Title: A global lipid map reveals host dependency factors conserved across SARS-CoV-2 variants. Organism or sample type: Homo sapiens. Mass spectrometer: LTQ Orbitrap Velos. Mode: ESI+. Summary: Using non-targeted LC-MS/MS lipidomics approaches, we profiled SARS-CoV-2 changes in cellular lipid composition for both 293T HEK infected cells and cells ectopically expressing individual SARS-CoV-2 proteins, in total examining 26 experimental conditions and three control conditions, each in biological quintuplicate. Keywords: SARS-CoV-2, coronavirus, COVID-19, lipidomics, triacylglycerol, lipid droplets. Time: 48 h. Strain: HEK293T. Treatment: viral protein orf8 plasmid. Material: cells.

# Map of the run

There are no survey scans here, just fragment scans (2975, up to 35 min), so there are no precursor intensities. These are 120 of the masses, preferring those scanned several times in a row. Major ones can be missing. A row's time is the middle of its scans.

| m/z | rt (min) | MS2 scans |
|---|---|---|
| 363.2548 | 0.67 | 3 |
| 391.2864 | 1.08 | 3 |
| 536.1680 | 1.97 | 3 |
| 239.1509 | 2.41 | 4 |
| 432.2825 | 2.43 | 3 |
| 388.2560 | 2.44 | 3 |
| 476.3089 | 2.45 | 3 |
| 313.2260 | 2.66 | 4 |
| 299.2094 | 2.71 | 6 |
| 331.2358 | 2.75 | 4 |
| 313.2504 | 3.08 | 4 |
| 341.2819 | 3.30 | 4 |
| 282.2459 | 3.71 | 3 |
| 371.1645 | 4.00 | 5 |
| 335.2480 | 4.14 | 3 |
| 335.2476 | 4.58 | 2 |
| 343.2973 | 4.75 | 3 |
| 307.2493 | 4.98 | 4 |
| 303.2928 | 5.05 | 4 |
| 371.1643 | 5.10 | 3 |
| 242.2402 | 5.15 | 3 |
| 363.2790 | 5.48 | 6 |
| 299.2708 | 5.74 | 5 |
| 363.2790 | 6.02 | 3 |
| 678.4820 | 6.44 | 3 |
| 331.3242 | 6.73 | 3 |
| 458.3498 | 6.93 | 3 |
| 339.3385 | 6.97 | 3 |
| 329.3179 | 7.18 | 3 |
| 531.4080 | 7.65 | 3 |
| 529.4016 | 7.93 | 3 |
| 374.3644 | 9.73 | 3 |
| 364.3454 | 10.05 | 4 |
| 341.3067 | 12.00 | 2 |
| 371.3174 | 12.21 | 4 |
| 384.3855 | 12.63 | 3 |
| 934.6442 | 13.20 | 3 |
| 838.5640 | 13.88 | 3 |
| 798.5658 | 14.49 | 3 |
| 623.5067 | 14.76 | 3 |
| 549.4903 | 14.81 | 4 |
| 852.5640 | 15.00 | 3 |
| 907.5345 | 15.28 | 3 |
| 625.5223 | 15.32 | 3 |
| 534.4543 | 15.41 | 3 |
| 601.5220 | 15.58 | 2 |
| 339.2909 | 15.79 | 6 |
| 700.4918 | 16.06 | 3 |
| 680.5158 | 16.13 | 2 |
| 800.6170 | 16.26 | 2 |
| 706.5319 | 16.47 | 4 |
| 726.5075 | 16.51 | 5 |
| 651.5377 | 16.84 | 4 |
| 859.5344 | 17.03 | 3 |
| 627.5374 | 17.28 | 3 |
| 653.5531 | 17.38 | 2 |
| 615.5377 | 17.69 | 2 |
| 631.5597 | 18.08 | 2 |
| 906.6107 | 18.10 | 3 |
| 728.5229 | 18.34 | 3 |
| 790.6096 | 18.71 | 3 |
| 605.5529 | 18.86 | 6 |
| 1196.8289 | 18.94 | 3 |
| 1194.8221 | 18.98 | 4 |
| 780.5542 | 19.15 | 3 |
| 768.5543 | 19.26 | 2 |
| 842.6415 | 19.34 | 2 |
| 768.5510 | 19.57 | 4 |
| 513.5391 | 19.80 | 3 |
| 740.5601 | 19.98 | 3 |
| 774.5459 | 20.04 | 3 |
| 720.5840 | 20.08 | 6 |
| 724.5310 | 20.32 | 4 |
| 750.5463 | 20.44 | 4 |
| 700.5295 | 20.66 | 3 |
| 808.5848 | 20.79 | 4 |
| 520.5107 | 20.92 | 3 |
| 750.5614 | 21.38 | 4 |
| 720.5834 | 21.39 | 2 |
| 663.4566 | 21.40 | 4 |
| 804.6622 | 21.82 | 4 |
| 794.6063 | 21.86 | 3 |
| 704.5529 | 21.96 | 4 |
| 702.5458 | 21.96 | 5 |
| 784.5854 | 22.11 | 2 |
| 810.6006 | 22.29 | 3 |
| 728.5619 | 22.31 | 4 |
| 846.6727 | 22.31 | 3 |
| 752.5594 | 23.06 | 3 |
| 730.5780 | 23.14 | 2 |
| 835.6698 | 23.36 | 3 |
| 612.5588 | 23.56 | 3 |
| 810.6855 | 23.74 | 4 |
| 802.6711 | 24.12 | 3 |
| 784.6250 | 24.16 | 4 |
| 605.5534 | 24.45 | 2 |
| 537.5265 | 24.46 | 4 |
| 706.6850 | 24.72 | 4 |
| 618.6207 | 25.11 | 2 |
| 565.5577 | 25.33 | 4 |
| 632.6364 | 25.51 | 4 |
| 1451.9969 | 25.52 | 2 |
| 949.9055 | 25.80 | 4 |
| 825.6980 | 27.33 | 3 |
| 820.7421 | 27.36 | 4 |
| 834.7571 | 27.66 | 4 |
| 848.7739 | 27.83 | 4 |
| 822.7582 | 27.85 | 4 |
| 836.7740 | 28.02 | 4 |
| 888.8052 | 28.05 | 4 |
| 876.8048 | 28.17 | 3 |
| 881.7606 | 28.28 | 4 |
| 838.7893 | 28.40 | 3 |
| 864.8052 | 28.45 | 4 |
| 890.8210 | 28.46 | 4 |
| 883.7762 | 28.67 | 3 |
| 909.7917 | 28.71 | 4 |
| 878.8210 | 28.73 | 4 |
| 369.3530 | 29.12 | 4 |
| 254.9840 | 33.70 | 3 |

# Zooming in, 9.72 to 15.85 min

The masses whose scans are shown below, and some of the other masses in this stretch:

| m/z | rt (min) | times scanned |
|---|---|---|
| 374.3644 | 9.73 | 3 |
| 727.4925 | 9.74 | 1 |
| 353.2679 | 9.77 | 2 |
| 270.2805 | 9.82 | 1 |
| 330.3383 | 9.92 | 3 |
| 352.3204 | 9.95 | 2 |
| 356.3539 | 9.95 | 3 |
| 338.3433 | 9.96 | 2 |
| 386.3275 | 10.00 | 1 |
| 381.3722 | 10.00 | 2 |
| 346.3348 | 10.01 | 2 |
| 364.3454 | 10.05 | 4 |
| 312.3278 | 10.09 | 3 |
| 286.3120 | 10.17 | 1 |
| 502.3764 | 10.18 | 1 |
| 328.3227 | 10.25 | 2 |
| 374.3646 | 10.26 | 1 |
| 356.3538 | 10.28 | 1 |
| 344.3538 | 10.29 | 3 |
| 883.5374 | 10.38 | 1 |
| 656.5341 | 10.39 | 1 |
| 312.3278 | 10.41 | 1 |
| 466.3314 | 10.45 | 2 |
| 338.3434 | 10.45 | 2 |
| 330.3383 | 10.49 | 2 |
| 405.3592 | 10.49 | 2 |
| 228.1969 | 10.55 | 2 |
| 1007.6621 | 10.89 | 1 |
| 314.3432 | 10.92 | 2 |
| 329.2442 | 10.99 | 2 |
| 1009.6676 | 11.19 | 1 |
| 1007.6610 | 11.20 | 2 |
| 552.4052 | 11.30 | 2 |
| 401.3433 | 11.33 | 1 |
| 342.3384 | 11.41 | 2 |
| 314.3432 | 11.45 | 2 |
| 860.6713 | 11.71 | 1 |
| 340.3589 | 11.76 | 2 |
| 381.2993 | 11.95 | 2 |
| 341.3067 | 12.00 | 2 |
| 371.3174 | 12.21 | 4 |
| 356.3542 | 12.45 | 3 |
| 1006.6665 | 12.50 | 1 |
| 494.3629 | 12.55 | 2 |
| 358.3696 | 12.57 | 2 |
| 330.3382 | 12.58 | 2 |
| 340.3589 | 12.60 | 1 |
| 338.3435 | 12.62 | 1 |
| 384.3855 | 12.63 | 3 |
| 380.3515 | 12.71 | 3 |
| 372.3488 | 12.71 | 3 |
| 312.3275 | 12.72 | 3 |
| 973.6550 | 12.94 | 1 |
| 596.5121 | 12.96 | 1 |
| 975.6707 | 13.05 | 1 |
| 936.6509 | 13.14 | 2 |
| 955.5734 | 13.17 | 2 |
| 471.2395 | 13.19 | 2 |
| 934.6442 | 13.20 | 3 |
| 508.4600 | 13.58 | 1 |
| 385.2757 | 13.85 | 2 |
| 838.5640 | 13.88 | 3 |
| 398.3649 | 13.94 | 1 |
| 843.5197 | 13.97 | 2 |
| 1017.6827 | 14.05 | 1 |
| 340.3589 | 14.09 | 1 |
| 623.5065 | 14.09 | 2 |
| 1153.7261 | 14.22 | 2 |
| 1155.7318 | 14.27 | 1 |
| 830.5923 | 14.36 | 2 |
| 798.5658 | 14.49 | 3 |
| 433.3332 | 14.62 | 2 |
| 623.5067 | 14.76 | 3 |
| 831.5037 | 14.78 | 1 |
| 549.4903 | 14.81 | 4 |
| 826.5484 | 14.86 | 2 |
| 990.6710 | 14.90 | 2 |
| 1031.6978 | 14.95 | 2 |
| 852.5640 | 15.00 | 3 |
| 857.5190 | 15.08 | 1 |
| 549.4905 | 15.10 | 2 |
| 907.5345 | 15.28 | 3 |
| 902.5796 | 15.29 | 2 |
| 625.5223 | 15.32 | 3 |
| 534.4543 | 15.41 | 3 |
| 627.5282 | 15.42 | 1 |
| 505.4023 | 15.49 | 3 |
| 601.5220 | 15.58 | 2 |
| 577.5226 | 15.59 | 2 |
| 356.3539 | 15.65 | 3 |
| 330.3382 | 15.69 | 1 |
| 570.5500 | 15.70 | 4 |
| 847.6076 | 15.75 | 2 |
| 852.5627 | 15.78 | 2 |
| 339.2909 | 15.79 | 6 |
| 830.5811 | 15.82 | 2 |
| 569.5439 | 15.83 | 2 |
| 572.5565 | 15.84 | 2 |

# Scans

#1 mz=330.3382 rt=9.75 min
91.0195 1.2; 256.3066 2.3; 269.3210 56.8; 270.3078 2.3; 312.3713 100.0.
Composition C20H44NO2+; not identified further. Some main peaks are unassigned, so the spectrum may be mixed.

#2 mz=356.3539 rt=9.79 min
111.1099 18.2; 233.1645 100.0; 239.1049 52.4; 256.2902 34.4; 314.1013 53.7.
Composition C22H46NO2+; not identified further. Some main peaks are unassigned, so the spectrum may be mixed.

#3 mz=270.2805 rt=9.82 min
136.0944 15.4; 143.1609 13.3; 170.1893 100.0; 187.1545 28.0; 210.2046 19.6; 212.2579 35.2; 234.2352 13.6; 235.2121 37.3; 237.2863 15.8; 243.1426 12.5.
Ion formula probably C17H36NO+. This scan alone may not settle the call. Some main peaks are unassigned, so the spectrum may be mixed.

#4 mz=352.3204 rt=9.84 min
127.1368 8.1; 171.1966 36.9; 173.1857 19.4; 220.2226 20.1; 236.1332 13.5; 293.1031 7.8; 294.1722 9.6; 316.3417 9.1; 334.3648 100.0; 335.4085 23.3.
Ion formula probably C20H43NNaO2+. Another ion of the same compound would help confirm this. Some main peaks are unassigned, so the spectrum may be mixed.

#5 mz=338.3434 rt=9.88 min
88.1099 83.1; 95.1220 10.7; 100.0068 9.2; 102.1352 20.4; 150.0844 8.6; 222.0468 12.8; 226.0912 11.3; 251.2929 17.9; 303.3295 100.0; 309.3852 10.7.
Ion formula probably C22H44NO+. This scan alone may not settle the call. Some main peaks are unassigned, so the spectrum may be mixed.

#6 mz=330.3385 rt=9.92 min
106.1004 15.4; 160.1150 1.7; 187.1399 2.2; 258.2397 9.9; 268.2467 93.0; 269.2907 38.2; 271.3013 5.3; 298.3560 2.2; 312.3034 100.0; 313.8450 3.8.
Composition C20H44NO2+; not identified further. Some main peaks are unassigned, so the spectrum may be mixed.

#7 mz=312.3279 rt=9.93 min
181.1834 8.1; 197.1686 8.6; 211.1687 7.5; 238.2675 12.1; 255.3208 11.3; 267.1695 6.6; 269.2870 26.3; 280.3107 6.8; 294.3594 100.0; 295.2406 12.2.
Ion formula probably C20H42NO+. This scan alone may not settle the call. Some main peaks are unassigned, so the spectrum may be mixed.

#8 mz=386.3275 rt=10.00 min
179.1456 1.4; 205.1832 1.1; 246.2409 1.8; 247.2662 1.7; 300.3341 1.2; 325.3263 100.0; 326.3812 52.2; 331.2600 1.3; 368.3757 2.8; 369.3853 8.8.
Ion formula probably C22H44NO4+. This scan alone may not settle the call. Some main peaks are unassigned, so the spectrum may be mixed.

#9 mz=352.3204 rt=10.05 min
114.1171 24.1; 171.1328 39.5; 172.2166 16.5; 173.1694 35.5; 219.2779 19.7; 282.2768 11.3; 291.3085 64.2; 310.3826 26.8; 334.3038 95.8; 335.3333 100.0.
Ion formula probably C20H43NNaO2+. Another ion of the same compound would help confirm this. Some main peaks are unassigned, so the spectrum may be mixed.

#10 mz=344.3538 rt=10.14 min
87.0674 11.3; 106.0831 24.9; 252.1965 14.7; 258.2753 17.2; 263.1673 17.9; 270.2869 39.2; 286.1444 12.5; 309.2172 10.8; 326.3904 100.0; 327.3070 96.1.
Ion formula probably C21H46NO2+. Some main peaks are unassigned, so the spectrum may be mixed.

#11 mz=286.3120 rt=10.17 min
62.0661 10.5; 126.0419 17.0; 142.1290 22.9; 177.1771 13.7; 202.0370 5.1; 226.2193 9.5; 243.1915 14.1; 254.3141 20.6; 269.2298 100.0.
Ion formula probably C18H40NO+. This scan alone may not settle the call. Some main peaks are unassigned, so the spectrum may be mixed.

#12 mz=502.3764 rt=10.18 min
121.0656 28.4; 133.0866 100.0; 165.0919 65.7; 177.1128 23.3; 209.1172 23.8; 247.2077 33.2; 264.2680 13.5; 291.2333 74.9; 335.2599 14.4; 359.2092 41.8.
[M+NH4]+ of C27H48O7; a weak lead is CCCCCCCCCc1ccc(OCCOCCOCCOCCOCCOCCO)cc1 or something close to it. Likely class: Benzene and substituted derivatives.
Peak assignments:
m/z 121.0656 C8H9O+
m/z 165.0919 C10H13O2+
m/z 247.2077 C17H27O+
m/z 359.2092 C18H31O7+ (loss of C9H21N)
Possible structures for C27H48O7 [M+NH4]+ (probability):
0.37 CCCCCCCCCc1ccc(OCCOCCOCCOCCOCCOCCO)cc1
0.29 CCCCCCC(C)(C)c1ccc(OCCOCCOCCOCCOCCOCCO)cc1
0.04 CCC(C)CCC(CC)c1ccc(OCCOCCOCCOCCOCCOCCO)cc1
0.30 other

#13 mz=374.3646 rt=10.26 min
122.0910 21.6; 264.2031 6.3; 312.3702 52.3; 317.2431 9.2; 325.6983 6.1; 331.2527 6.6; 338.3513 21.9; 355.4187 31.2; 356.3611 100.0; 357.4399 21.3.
Ion formula probably C22H48NO3+. Some main peaks are unassigned, so the spectrum may be mixed.

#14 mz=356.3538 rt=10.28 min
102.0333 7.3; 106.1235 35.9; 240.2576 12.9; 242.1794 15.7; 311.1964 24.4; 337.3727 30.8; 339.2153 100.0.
Composition C22H46NO2+; not identified further.

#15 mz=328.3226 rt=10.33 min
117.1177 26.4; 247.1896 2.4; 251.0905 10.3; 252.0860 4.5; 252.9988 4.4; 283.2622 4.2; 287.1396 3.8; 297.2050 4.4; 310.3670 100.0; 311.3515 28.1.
Composition C20H42NO2+; not identified further. Some main peaks are unassigned, so the spectrum may be mixed.

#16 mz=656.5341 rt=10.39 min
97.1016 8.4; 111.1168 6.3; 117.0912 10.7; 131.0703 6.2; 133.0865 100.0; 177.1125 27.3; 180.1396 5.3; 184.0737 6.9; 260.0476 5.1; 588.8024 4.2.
[M+NH4]+ of C34H70O10; a weak lead is CCCCCCCCCCCCCCCCOCCOCCOCCOCCOCCOCCOCCOCCOCCO or something close to it. Likely class: Organooxygen compounds.
Peak assignments:
m/z 97.1016 C7H13+
m/z 111.1168 C8H15+
m/z 117.0912 C6H13O2+
m/z 131.0703 C6H11O3+
m/z 180.1396 C11H18NO+

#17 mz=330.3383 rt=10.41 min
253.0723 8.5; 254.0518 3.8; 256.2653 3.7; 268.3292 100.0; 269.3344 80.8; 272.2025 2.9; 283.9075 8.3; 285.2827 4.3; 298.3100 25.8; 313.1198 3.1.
Ion formula probably C20H44NO2+. This scan alone may not settle the call. Some main peaks are unassigned, so the spectrum may be mixed.

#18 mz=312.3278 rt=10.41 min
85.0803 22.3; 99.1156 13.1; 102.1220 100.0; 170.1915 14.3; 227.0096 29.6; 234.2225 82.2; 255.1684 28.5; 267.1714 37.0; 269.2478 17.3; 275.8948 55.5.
Ion formula probably C20H42NO+. This scan alone may not settle the call. Some main peaks are unassigned, so the spectrum may be mixed.

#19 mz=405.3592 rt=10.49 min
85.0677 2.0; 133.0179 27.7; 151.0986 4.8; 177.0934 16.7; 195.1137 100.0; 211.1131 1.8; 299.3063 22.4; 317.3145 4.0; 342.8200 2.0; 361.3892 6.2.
Composition C23H49O5+; not identified further. This scan alone may not settle the call. Some main peaks are unassigned, so the spectrum may be mixed.

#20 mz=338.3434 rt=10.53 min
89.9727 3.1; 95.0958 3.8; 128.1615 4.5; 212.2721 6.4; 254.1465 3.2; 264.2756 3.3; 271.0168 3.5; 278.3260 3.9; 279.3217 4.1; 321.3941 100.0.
Ion formula probably C22H44NO+. This scan alone may not settle the call. Some main peaks are unassigned, so the spectrum may be mixed.

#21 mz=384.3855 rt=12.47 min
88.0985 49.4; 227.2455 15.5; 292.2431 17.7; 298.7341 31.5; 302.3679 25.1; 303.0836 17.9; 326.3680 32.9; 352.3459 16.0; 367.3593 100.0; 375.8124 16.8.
Composition C24H50NO2+; not identified further. Some main peaks are unassigned, so the spectrum may be mixed.

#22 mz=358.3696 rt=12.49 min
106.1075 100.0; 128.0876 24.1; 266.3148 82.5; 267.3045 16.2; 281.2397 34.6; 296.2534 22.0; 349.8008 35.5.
Composition C22H48NO2+; not identified further. Some main peaks are unassigned, so the spectrum may be mixed.

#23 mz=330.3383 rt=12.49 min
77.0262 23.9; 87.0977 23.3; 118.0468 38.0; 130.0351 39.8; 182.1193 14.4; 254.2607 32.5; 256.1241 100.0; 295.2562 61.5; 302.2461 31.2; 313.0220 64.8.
Ion formula probably C20H44NO2+. Some main peaks are unassigned, so the spectrum may be mixed.

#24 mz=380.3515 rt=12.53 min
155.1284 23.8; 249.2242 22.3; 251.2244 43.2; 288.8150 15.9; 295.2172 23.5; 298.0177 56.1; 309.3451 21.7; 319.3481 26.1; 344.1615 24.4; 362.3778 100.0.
Composition C22H47NNaO2+; not identified further. Another ion of the same compound would help confirm this. Some main peaks are unassigned, so the spectrum may be mixed.

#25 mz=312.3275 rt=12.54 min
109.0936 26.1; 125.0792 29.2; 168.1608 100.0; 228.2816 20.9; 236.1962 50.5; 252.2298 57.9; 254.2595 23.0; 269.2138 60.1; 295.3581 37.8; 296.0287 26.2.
Ion formula probably C20H42NO+. This scan alone may not settle the call. Some main peaks are unassigned, so the spectrum may be mixed.

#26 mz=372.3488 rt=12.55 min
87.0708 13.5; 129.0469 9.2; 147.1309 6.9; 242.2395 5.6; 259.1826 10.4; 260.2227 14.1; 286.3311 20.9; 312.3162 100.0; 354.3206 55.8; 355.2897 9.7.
Composition C22H46NO3+; not identified further. This scan alone may not settle the call. Some main peaks are unassigned, so the spectrum may be mixed.

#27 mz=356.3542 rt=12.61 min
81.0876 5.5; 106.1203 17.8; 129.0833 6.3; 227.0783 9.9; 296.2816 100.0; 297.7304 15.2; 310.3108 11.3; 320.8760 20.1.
Ion formula probably C22H46NO2+. Some main peaks are unassigned, so the spectrum may be mixed.

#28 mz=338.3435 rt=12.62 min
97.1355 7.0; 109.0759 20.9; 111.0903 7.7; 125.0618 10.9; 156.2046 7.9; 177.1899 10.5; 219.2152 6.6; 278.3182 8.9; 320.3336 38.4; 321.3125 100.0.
Ion formula probably C22H44NO+.

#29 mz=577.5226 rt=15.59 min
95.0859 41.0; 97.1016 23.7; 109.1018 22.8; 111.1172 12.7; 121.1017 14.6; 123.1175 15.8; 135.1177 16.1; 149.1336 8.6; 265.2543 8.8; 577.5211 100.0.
C37H69O4+; most likely C37H70O5 as [M+H-H2O]+. No structure assigned. Likely class: Glycerolipids.
Peak assignments:
m/z 95.0859 C7H11+
m/z 97.1016 C7H13+
m/z 109.1018 C8H13+
m/z 111.1172 C8H15+
m/z 121.1017 C9H13+
m/z 123.1175 C9H15+
m/z 135.1177 C10H15+
m/z 149.1336 C11H17+
m/z 265.2543 C18H33O+
m/z 577.5211 precursor

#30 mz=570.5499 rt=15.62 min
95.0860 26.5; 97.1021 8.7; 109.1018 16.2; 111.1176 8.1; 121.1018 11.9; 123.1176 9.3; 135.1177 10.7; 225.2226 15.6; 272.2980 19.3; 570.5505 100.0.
Small ions: 135.1177 C10H15+, 123.1176 C9H15+, 121.1018 C9H13+, 111.1176 C8H15+, 109.1018 C8H13+, 97.1021 C7H13+, 95.0860 C7H11+.

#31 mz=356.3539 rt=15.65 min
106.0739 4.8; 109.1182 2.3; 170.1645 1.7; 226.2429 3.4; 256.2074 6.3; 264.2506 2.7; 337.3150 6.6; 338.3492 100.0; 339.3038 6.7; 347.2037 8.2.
Ion formula probably C22H46NO2+. Some main peaks are unassigned, so the spectrum may be mixed.

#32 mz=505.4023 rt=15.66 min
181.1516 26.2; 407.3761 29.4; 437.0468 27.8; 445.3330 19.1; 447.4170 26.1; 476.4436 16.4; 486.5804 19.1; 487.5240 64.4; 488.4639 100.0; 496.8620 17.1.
Ion formula probably C30H53N2O4+. This scan alone may not settle the call. Some main peaks are unassigned, so the spectrum may be mixed.

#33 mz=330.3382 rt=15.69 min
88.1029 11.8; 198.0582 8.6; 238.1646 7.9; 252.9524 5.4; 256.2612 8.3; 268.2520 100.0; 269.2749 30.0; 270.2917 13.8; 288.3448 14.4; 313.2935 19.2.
Ion formula probably C20H44NO2+. Some main peaks are unassigned, so the spectrum may be mixed.

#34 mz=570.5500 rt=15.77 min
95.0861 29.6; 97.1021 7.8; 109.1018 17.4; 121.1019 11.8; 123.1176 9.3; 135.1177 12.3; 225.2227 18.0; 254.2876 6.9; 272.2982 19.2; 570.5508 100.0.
Small ions: 135.1177 C10H15+, 123.1176 C9H15+, 121.1019 C9H13+, 109.1018 C8H13+, 97.1021 C7H13+, 95.0861 C7H11+.

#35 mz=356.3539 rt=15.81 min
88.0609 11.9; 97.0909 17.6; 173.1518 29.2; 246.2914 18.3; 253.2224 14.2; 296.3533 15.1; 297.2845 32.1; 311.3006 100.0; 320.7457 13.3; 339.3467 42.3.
Ion formula probably C22H46NO2+.

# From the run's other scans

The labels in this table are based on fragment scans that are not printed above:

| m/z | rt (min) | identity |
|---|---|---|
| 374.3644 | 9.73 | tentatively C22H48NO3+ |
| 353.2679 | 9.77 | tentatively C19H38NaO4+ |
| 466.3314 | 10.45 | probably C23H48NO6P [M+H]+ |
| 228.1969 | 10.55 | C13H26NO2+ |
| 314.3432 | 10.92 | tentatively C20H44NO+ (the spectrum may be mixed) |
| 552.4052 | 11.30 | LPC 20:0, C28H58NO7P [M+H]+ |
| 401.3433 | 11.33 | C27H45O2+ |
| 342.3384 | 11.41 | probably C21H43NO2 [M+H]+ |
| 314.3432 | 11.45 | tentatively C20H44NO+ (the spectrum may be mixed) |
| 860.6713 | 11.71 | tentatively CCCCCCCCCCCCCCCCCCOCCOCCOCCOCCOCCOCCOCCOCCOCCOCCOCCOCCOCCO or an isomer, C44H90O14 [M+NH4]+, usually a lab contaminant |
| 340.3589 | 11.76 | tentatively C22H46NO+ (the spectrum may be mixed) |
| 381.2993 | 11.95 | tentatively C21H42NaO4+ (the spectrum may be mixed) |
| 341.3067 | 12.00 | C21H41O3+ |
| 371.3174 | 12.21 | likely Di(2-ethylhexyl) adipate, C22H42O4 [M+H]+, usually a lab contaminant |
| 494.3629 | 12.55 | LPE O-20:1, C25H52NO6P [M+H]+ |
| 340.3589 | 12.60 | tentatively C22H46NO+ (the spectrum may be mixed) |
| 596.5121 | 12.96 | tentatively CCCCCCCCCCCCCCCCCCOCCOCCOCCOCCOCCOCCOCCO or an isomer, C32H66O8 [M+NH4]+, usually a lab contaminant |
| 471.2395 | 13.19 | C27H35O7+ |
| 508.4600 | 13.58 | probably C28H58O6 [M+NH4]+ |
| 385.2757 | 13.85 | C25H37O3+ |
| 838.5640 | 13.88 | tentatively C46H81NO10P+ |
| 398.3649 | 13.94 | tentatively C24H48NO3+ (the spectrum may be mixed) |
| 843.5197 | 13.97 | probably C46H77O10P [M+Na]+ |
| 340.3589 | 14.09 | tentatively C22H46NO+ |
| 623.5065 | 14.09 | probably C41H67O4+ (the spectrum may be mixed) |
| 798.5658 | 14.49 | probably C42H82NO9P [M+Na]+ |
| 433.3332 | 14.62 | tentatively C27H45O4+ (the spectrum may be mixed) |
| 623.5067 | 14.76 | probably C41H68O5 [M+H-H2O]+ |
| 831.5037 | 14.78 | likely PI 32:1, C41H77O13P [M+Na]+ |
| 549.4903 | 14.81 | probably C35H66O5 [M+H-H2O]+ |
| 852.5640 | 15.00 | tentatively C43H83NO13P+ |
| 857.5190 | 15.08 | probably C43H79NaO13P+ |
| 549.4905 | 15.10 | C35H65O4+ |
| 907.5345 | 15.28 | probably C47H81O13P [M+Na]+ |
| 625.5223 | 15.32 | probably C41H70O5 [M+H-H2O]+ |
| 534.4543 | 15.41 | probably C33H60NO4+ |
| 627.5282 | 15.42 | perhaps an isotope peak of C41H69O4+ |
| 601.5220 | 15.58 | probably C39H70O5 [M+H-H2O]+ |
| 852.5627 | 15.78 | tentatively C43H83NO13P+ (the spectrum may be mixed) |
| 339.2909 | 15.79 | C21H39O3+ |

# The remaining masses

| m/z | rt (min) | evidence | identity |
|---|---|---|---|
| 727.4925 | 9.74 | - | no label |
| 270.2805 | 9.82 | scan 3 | tentatively C17H36NO+ (the spectrum may be mixed) |
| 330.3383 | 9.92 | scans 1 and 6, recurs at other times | probably C20H44NO2+ (the spectrum may be mixed) (perhaps background, or a peak's tail) |
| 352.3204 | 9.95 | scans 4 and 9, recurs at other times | tentatively C20H43NNaO2+ (the spectrum may be mixed) (perhaps background, or a peak's tail) |
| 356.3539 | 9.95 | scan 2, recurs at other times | probably C22H46NO2+ (the spectrum may be mixed) (perhaps background, or a peak's tail) |
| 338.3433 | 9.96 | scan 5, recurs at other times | tentatively C22H44NO+ (the spectrum may be mixed) (perhaps background, or a peak's tail) |
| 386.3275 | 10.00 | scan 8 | tentatively C22H44NO4+ (the spectrum may be mixed) |
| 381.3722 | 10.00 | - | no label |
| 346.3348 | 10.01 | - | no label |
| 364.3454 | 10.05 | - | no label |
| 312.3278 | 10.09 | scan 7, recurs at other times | tentatively C20H42NO+ (the spectrum may be mixed) (perhaps background, or a peak's tail) |
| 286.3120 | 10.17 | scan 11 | tentatively C18H40NO+ (the spectrum may be mixed) |
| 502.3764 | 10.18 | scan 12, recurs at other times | tentatively CCCCCCCCCc1ccc(OCCOCCOCCOCCOCCOCCO)cc1 or an isomer, C27H48O7 [M+NH4]+, usually a lab contaminant (perhaps background, or a peak's tail) |
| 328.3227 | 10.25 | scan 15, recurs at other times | probably C20H42NO2+ (the spectrum may be mixed) (perhaps background, or a peak's tail) |
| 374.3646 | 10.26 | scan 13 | tentatively C22H48NO3+ (the spectrum may be mixed) |
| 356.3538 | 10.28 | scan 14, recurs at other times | probably C22H46NO2+ (perhaps background, or a peak's tail) |
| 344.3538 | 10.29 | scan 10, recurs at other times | tentatively C21H46NO2+ (the spectrum may be mixed) (perhaps background, or a peak's tail) |
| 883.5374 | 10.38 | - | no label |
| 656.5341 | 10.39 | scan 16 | tentatively CCCCCCCCCCCCCCCCOCCOCCOCCOCCOCCOCCOCCOCCOCCO or an isomer, C34H70O10 [M+NH4]+, usually a lab contaminant |
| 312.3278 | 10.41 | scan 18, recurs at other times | tentatively C20H42NO+ (the spectrum may be mixed) (perhaps background, or a peak's tail) |
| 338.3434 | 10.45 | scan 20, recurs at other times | tentatively C22H44NO+ (the spectrum may be mixed) (perhaps background, or a peak's tail) |
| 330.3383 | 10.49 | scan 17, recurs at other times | tentatively C20H44NO2+ (the spectrum may be mixed) (perhaps background, or a peak's tail) |
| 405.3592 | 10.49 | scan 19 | probably C23H49O5+ (the spectrum may be mixed) |
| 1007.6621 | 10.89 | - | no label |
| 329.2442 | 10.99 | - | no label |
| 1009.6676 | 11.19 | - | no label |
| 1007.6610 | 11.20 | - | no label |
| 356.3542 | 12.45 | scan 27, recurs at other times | tentatively C22H46NO2+ (the spectrum may be mixed) (perhaps background, or a peak's tail) |
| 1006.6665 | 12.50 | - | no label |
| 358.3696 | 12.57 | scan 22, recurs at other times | probably C22H48NO2+ (the spectrum may be mixed) (perhaps background, or a peak's tail) |
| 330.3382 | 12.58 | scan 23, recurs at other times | tentatively C20H44NO2+ (the spectrum may be mixed) (perhaps background, or a peak's tail) |
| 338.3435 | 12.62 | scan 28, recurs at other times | tentatively C22H44NO+ (perhaps background, or a peak's tail) |
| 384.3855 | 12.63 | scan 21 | probably C24H50NO2+ (the spectrum may be mixed) |
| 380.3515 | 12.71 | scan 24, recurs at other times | probably C22H47NNaO2+ (the spectrum may be mixed) (perhaps background, or a peak's tail) |
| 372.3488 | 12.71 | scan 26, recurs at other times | probably C22H46NO3+ (the spectrum may be mixed) (perhaps background, or a peak's tail) |
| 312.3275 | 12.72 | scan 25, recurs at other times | tentatively C20H42NO+ (the spectrum may be mixed) (perhaps background, or a peak's tail) |
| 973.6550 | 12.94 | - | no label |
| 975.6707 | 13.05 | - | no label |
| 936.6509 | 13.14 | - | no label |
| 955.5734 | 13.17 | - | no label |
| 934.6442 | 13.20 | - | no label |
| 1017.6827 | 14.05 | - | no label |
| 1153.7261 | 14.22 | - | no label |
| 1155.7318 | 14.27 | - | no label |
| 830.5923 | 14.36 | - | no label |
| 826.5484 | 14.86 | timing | probably [M+NH4]+ of the molecule that gives 831.5037 (likely PI 32:1) |
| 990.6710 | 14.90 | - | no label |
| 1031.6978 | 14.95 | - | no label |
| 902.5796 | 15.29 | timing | probably [M+NH4]+ of the molecule that gives 907.5345 (C47H81O13P) |
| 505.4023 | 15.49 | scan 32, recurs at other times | tentatively C30H53N2O4+ (the spectrum may be mixed) (perhaps background, or a peak's tail) |
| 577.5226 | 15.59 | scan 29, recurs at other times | probably C37H70O5 [M+H-H2O]+ (perhaps background, or a peak's tail) |
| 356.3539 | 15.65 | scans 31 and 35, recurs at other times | tentatively C22H46NO2+ (the spectrum may be mixed) (perhaps background, or a peak's tail) |
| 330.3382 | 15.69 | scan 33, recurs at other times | tentatively C20H44NO2+ (the spectrum may be mixed) (perhaps background, or a peak's tail) |
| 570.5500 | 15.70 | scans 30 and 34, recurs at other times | no label (perhaps background, or a peak's tail) |
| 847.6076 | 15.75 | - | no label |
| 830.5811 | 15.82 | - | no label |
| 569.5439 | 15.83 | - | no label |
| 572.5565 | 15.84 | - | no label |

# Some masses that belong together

- At 14.78 min, 2 masses probably come from one molecule, likely PI 32:1 (C41H77O13P): 831.5037 [M+Na]+ and 826.5484 [M+NH4]+.
- At 15.28 min, 2 masses probably come from one molecule, C47H81O13P: 907.5345 [M+Na]+ and 902.5796 [M+NH4]+.